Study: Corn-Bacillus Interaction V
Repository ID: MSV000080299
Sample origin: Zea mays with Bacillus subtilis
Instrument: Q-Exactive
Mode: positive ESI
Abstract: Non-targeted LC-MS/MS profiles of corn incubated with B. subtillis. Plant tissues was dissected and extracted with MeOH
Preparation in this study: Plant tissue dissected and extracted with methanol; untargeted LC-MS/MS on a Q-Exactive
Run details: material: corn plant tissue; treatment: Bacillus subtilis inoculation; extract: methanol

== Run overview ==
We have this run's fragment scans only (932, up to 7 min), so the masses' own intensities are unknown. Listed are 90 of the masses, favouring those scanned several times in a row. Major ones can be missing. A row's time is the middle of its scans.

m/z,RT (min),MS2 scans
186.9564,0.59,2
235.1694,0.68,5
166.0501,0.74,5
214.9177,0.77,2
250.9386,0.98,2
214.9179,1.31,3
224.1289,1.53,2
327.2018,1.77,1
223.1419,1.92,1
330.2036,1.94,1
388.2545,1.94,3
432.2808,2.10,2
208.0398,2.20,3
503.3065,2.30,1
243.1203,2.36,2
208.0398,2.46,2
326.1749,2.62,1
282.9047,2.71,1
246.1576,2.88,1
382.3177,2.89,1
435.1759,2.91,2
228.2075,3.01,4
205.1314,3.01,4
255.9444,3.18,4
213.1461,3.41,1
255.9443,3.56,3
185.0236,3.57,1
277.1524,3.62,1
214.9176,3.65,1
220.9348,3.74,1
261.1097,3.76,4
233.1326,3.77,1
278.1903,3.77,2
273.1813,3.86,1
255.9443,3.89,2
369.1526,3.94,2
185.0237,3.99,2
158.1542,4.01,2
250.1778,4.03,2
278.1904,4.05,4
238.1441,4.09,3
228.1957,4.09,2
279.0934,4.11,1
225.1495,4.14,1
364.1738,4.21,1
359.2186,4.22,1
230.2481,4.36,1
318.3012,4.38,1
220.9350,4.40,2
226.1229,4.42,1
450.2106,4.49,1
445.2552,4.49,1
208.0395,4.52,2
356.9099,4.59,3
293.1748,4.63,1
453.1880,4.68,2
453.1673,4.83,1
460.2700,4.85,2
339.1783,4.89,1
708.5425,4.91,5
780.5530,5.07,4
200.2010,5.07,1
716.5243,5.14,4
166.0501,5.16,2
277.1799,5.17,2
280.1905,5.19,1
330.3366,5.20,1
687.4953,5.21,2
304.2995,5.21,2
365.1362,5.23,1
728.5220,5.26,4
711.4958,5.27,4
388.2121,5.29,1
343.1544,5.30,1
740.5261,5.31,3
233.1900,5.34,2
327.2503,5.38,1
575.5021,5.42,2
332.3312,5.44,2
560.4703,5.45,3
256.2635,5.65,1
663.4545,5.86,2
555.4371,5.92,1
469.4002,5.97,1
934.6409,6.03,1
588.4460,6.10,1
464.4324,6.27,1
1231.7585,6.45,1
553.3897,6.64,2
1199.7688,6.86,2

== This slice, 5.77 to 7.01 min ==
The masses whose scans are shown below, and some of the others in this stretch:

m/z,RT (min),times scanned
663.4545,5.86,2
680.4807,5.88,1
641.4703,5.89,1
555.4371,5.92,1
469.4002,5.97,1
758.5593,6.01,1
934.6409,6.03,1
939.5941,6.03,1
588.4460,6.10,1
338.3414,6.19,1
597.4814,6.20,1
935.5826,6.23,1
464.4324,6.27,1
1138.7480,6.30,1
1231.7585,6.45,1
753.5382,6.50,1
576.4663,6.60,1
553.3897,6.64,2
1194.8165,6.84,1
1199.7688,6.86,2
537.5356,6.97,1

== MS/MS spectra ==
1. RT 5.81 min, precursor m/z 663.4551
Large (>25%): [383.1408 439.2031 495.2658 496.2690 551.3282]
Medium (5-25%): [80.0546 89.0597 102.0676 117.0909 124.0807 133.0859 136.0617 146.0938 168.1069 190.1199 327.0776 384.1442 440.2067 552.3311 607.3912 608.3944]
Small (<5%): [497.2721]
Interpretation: [M+H]+ of C42H63O4P. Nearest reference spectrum Tris(2,4-di-tert-butylphenyl)phosphate, CC(C)(C)c1ccc(OP(=O)(Oc2ccc(C(C)(C)C)cc2C(C)(C)C)Oc2ccc(C(C)(C)C)cc2C(C)(C)C)c(C(C)(C)C)c1; the fit is partial, so an isomer is as likely. Class: Organic acids and derivatives > Organic phosphoric acids and derivatives.
Peak formulas, by exact mass: 327.0776: C18H16O4P+; 383.1408: C22H24O4P+; 439.2031: C26H32O4P+; 495.2658: C30H40O4P+; 551.3282: C34H48O4P+; 607.3912: C38H56O4P+ (loss of C4H8)

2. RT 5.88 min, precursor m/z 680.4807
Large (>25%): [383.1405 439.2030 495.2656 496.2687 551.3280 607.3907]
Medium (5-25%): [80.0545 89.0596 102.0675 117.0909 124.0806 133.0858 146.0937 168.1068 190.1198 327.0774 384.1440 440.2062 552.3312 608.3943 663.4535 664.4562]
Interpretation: Comes out with scan 1, and together they fit one molecule, C42H63O4P, as [M+H]+ there and [M+NH4]+ here. [M+NH4]+ of C42H63O4P, probably Tris(2,4-di-tert-butylphenyl)phosphate, CC(C)(C)c1ccc(OP(=O)(Oc2ccc(C(C)(C)C)cc2C(C)(C)C)Oc2ccc(C(C)(C)C)cc2C(C)(C)C)c(C(C)(C)C)c1. (p = 0.83). Likely class: Organic phosphoric acids and derivatives.
Candidates for C42H63O4P [M+NH4]+, with the chance of each: Tris(2,4-di-tert-butylphenyl)phosphate, CC(C)(C)c1ccc(OP(=O)(Oc2ccc(C(C)(C)C)cc2C(C)(C)C)Oc2ccc(C(C)(C)C)cc2C(C)(C)C)c(C(C)(C)C)c1 0.83; something else 0.17
Peak formulas, by exact mass: 327.0774: C18H16O4P+; 383.1405: C22H24O4P+; 439.2030: C26H32O4P+; 495.2656: C30H40O4P+; 551.3280: C34H48O4P+; 607.3907: C38H56O4P+ (loss of C4H11N); 663.4535: C42H64O4P+ (loss of NH3)

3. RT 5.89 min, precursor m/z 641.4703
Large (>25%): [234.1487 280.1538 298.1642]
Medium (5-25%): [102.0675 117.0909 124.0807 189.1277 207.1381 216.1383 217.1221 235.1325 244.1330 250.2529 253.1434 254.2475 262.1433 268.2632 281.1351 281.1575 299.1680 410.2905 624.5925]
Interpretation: Best ion formula, uncertain: C35H65N2O8+. (p = 0.67).
Peak formulas, by exact mass: 117.0909: C6H13O2+; 189.1277: C13H17O+; 207.1381: C13H19O2+; 216.1383: C14H18NO+; 217.1221: C14H17O2+; 234.1487: C14H20NO2+; 235.1325: C14H19O3+; 244.1330: C15H18NO2+; 250.2529: C17H32N+; 253.1434: C14H21O4+; 254.2475: C16H32NO+; 262.1433: C15H20NO3+; 268.2632: C17H34NO+; 280.1538: C15H22NO4+; 281.1351: C10H21N2O7+; 298.1642: C15H24NO5+; 410.2905: C23H40NO5+

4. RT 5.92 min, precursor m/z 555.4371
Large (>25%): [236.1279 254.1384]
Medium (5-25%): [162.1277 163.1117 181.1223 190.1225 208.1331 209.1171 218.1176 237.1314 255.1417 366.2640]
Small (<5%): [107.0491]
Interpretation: Best ion formula, uncertain: C31H59N2O6+. (p = 0.57).
Peak formulas, by exact mass: 107.0491: C7H7O+; 162.1277: C11H16N+; 163.1117: C11H15O+; 181.1223: C11H17O2+; 190.1225: C12H16NO+; 208.1331: C12H18NO2+; 209.1171: C12H17O3+; 218.1176: C13H16NO2+; 236.1279: C13H18NO3+; 254.1384: C13H20NO4+; 366.2640: C21H36NO4+

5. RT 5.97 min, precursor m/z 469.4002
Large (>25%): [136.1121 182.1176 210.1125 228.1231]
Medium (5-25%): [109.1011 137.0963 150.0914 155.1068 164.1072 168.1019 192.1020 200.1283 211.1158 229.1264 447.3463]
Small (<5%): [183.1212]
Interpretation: Ranked ion formulas (unconfirmed): C27H53N2O4+ 0.52. Top candidate: [M+H]+ of C27H52N2O4. Assuming C27H53N2O4+: fragment formulas: 228.1231 C11H18NO4+, 210.1125 C11H16NO3+, 200.1283 C10H18NO3+, 192.1020 C11H14NO2+, 182.1176 C10H16NO2+, 168.1019 C9H14NO2+, 164.1072 C10H14NO+, 155.1068 C9H15O2+, 150.0914 C9H12NO+, 137.0963 C9H13O+, 136.1121 C9H14N+, 109.1011 C8H13+. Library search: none.

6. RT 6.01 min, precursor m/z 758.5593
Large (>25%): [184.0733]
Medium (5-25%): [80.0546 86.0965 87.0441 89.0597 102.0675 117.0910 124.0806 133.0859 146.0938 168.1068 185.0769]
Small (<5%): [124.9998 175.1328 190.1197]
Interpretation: Best ion formula, uncertain: C42H79NO8P+. The selected precursor is its M+2 isotope peak. (p = 0.59)

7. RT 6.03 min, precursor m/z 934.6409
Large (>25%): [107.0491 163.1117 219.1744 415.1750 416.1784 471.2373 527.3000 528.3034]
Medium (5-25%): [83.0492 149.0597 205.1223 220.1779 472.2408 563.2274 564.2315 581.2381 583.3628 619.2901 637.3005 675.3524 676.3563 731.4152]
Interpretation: [M+NH4]+ of C56H84O10, probably CC(C)(C)c1cc(CCC(=O)OCC(CO)(COC(=O)CCc2cc(C(C)(C)C)c(O)c(C(C)(C)C)c2)COC(=O)CCc2cc(C(C)(C)C)c(O)c(C(C)(C)C)c2)cc(C(C)(C)C)c1O. (p = 0.75).
Candidates for C56H84O10 [M+NH4]+, with the chance of each: CC(C)(C)c1cc(CCC(=O)OCC(CO)(COC(=O)CCc2cc(C(C)(C)C)c(O)c(C(C)(C)C)c2)COC(=O)CCc2cc(C(C)(C)C)c(O)c(C(C)(C)C)c2)cc(C(C)(C)C)c1O 0.75; something else 0.25
Peak formulas, by exact mass: 83.0492: C5H7O+; 107.0491: C7H7O+ hydroxybenzyl; 149.0597: C9H9O2+; 163.1117: C11H15O+; 205.1223: C13H17O2+; 219.1744: C15H23O+; 415.1750: C23H27O7+; 471.2373: C27H35O7+; 527.3000: C31H43O7+; 581.2381: C32H37O10+; 583.3628: C35H51O7+; 637.3005: C36H45O10+

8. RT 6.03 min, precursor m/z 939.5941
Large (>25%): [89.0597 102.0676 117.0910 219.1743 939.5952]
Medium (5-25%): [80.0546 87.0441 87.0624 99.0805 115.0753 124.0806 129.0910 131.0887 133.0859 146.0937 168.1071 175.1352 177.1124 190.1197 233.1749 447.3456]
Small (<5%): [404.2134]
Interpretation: Appears at about the same time as scan 7, and together they fit one molecule, C56H84O10, as [M+NH4]+ there and [M+Na]+ here. So this ion is probably C56H84NaO10+.
Candidates for C56H84O10 [M+Na]+, with the chance of each: CC(C)(C)c1cc(CCC(=O)OCC(CO)(COC(=O)CCc2cc(C(C)(C)C)c(O)c(C(C)(C)C)c2)COC(=O)CCc2cc(C(C)(C)C)c(O)c(C(C)(C)C)c2)cc(C(C)(C)C)c1O 0.36; something else 0.64
Peak formulas, by exact mass: 87.0441: C4H7O2+; 99.0805: C6H11O+; 115.0753: C6H11O2+; 117.0910: C6H13O2+; 129.0910: C7H13O2+; 219.1743: C15H23O+; 233.1749: C12H25O4+; 939.5952: C56H84NaO10+ (precursor)

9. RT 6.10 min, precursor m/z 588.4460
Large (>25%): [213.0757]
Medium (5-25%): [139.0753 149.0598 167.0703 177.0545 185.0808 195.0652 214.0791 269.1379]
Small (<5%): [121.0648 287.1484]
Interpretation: Likely formula C32H58O8 ([M+NH4]+, ion C32H62NO8+). (p = 0.88). Likely class: Carboxylic acids and derivatives.
Candidates for C32H58O8 [M+NH4]+, with the chance of each: tris(2-ethylhexyl) 2-acetyloxypropane-1,2,3-tricarboxylate, CCCCC(CC)COC(=O)CC(CC(=O)OCC(CC)CCCC)(OC(C)=O)C(=O)OCC(CC)CCCC 0.27; something else 0.73
Peak formulas, by exact mass: 121.0648: C8H9O+; 139.0753: C8H11O2+; 149.0598: C9H9O2+; 167.0703: C9H11O3+; 177.0545: C10H9O3+; 185.0808: C9H13O4+; 195.0652: C10H11O4+; 213.0757: C10H13O5+; 269.1379: C14H21O5+; 287.1484: C14H23O6+

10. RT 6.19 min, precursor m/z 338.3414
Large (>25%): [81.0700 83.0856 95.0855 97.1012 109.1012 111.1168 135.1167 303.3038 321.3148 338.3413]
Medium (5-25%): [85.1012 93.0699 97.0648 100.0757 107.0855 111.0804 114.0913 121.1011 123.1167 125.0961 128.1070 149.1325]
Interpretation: Likely formula C22H43NO ([M+H]+, ion C22H44NO+). (p = 0.98). Likely class: Fatty Acyls.
Peak formulas, by exact mass: 81.0700: C6H9+; 83.0856: C6H11+; 85.1012: C6H13+; 93.0699: C7H9+; 95.0855: C7H11+; 97.0648: C6H9O+; 97.1012: C7H13+; 100.0757: C5H10NO+; 107.0855: C8H11+; 109.1012: C8H13+; 111.0804: C7H11O+; 111.1168: C8H15+; 114.0913: C6H12NO+; 121.1011: C9H13+; 123.1167: C9H15+; 125.0961: C8H13O+; 128.1070: C7H14NO+; 135.1167: C10H15+; 149.1325: C11H17+; 303.3038: C22H39+ (loss of H2O + NH3); 321.3148: C22H41O+ (loss of NH3); 338.3413: C22H44NO+ (precursor)

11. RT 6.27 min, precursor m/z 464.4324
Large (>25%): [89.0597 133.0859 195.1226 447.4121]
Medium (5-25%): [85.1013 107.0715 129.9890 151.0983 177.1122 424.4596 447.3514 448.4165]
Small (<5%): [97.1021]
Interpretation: [M+NH4]+ of C26H54O5; a weak lead is 2-[2-[2-(2-octadecoxyethoxy)ethoxy]ethoxy]ethanol, CCCCCCCCCCCCCCCCCCOCCOCCOCCOCCO or something close to it. (p = 0.69). Likely class: Organooxygen compounds.
Peak formulas, by exact mass: 85.1013: C6H13+; 97.1021: C7H13+; 195.1226: C8H19O5+

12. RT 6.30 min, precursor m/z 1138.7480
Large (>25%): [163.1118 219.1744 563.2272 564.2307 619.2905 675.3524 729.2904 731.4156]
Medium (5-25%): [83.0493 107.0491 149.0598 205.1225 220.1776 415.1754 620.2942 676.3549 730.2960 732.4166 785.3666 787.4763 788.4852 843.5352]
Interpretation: Best ion formula, uncertain: C69H104NO12+. (p = 0.55).
Candidates for C69H100O12 [M+NH4]+, with the chance of each: CC(C)(C)c1cc(CCC(=O)OC(OC(=O)CCc2cc(C(C)(C)C)c(O)c(C(C)(C)C)c2)(OC(=O)CCc2cc(C(C)(C)C)c(O)c(C(C)(C)C)c2)OC(=O)CCc2cc(C(C)(C)C)c(O)c(C(C)(C)C)c2)cc(C(C)(C)C)c1O 0.11; CC(C)(C)c1cc(CCC(=O)OCC(COC(=O)CCc2cc(C(C)(C)C)c(O)c(C(C)(C)C)c2)(COC(=O)CCc2cc(C(C)(C)C)c(O)c(C(C)(C)C)c2)COC(=O)CCc2cc(C(C)(C)C)c(O)c(C(C)(C)C)c2)ccc1O 0.09; something else 0.80
Peak formulas, by exact mass: 83.0493: C5H7O+; 107.0491: C7H7O+; 149.0598: C9H9O2+; 163.1118: C11H15O+; 205.1225: C13H17O2+; 219.1744: C15H23O+; 415.1754: C23H27O7+; 675.3524: C40H51O9+; 729.2904: C41H45O12+; 731.4156: C44H59O9+; 787.4763: C48H67O9+

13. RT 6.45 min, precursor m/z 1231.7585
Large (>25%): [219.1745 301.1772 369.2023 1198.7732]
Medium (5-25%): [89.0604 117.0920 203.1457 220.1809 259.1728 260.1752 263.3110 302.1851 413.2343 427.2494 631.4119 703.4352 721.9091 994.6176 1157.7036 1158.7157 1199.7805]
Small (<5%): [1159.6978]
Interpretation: Formula: undetermined. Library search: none.

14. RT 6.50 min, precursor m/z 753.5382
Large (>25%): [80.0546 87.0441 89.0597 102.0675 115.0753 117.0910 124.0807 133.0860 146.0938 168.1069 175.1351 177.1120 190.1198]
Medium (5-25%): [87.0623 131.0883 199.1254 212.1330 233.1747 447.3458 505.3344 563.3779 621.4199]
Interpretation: Formula: undetermined. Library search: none.

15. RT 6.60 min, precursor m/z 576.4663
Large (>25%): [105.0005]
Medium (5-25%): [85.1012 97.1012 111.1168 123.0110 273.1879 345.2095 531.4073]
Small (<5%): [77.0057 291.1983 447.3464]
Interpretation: Likely formula C32H62O5S ([M+NH4]+, ion C32H66NO5S+). (p = 0.81). Likely class: Carboxylic acids and derivatives.
Candidates for C32H62O5S [M+NH4]+, with the chance of each: CCCCCCCCCCCCCCOC(=O)CCS(=O)CCC(=O)OCCCCCCCCCCCC (in silico) 0.19; something else 0.81
Peak formulas, by exact mass: 77.0057: C2H5OS+; 85.1012: C6H13+; 97.1012: C7H13+; 105.0005: C3H5O2S+; 111.1168: C8H15+; 123.0110: C3H7O3S+; 273.1879: C15H29O2S+; 291.1983: C15H31O3S+; 531.4073: C30H59O5S+ (loss of C2H7N)

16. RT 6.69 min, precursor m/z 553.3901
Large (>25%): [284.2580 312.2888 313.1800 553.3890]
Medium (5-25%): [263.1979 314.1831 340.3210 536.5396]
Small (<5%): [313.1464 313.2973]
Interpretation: Best ion formula, uncertain: C30H58NaO5S+. A better scan would help confirm this.

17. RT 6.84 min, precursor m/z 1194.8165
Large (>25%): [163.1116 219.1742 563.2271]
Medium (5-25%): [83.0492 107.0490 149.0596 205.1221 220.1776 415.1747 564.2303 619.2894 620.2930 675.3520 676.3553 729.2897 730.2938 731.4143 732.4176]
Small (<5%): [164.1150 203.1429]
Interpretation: [M+NH4]+ of C73H108O12, probably Antioxidant 1010, CC(C)(C)c1cc(CCC(=O)OCC(COC(=O)CCc2cc(C(C)(C)C)c(O)c(C(C)(C)C)c2)(COC(=O)CCc2cc(C(C)(C)C)c(O)c(C(C)(C)C)c2)COC(=O)CCc2cc(C(C)(C)C)c(O)c(C(C)(C)C)c2)cc(C(C)(C)C)c1O. (p = 0.84).
Candidates for C73H108O12 [M+NH4]+, with the chance of each: Antioxidant 1010, CC(C)(C)c1cc(CCC(=O)OCC(COC(=O)CCc2cc(C(C)(C)C)c(O)c(C(C)(C)C)c2)(COC(=O)CCc2cc(C(C)(C)C)c(O)c(C(C)(C)C)c2)COC(=O)CCc2cc(C(C)(C)C)c(O)c(C(C)(C)C)c2)cc(C(C)(C)C)c1O 0.84; something else 0.16
Peak formulas, by exact mass: 83.0492: C5H7O+; 107.0490: C7H7O+ hydroxybenzyl; 149.0596: C9H9O2+; 163.1116: C11H15O+; 203.1429: C14H19O+; 205.1221: C13H17O2+; 219.1742: C15H23O+; 415.1747: C23H27O7+; 675.3520: C40H51O9+; 729.2897: C41H45O12+; 731.4143: C44H59O9+

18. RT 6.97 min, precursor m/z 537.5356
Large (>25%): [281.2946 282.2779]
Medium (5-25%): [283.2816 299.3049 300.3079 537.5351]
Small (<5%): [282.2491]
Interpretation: [M+H]+ of C34H68N2O2; a weak lead is N-[2-(hexadecanoylamino)ethyl]hexadecanamide, CCCCCCCCCCCCCCCC(=O)NCCNC(=O)CCCCCCCCCCCCCCC or something close to it. (p = 0.68). Likely class: Fatty Acyls.
Peak formulas, by exact mass: 281.2946: C18H37N2+; 282.2779: C18H36NO+; 299.3049: C18H39N2O+; 537.5351: C34H69N2O2+ (precursor)

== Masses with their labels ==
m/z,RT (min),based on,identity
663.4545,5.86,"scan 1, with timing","probably [M+H]+ of the molecule that gives 680.4807 (likely Tris(2,4-di-tert-butylphenyl)phosphate), usually a lab contaminant"
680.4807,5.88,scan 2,"likely Tris(2,4-di-tert-butylphenyl)phosphate, C42H63O4P [M+NH4]+, usually a lab contaminant"
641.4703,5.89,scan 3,tentatively C35H65N2O8+
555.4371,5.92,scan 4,tentatively C31H59N2O6+
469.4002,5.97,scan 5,unlabelled
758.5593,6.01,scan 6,perhaps an isotope peak of C42H79NO8P+
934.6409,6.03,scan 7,"likely CC(C)(C)c1cc(CCC(=O)OCC(CO)(COC(=O)CCc2cc(C(C)(C)C)c(O)c(C(C)(C)C)c2)COC(=O)CCc2cc(C(C)(C)C)c(O)c(C(C)(C)C)c2)cc(C(C)(C)C)c1O, C56H84O10 [M+NH4]+, usually a lab contaminant"
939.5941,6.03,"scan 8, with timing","probably [M+Na]+ of the molecule that gives 934.6409 (C56H84O10), usually a lab contaminant"
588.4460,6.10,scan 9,probably C32H58O8 [M+NH4]+
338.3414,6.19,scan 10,probably C22H43NO [M+H]+
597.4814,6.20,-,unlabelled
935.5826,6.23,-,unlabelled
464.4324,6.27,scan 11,"tentatively 2-[2-[2-(2-octadecoxyethoxy)ethoxy]ethoxy]ethanol or an isomer, C26H54O5 [M+NH4]+, usually a lab contaminant"
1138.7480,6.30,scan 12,tentatively C69H104NO12+
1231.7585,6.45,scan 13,unlabelled
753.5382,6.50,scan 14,unlabelled
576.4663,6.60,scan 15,probably C32H62O5S [M+NH4]+
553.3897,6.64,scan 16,tentatively C30H58NaO5S+
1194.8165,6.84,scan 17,"likely Antioxidant 1010, C73H108O12 [M+NH4]+, usually a lab contaminant"
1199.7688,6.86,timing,"probably [M+Na]+ of the molecule that gives 1194.8165 (likely Antioxidant 1010), usually a lab contaminant"
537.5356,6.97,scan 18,"tentatively N-[2-(hexadecanoylamino)ethyl]hexadecanamide or an isomer, C34H68N2O2 [M+H]+, usually a lab contaminant"

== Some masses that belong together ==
- At 5.88 min, 2 masses probably come from one molecule, likely Tris(2,4-di-tert-butylphenyl)phosphate (C42H63O4P), usually a lab contaminant: 680.4807 [M+NH4]+ and 663.4545 [M+H]+.
- At 6.03 min, 2 masses probably come from one molecule, likely CC(C)(C)c1cc(CCC(=O)OCC(CO)(COC(=O)CCc2cc(C(C)(C)C)c(O)c(C(C)(C)C)c2)COC(=O)CCc2cc(C(C)(C)C)c(O)c(C(C)(C)C)c2)cc(C(C)(C)C)c1O (C56H84O10), usually a lab contaminant: 934.6409 [M+NH4]+ and 939.5941 [M+Na]+.
- At 6.84 min, 2 masses probably come from one molecule, likely Antioxidant 1010 (C73H108O12), usually a lab contaminant: 1194.8165 [M+NH4]+ and 1199.7688 [M+Na]+.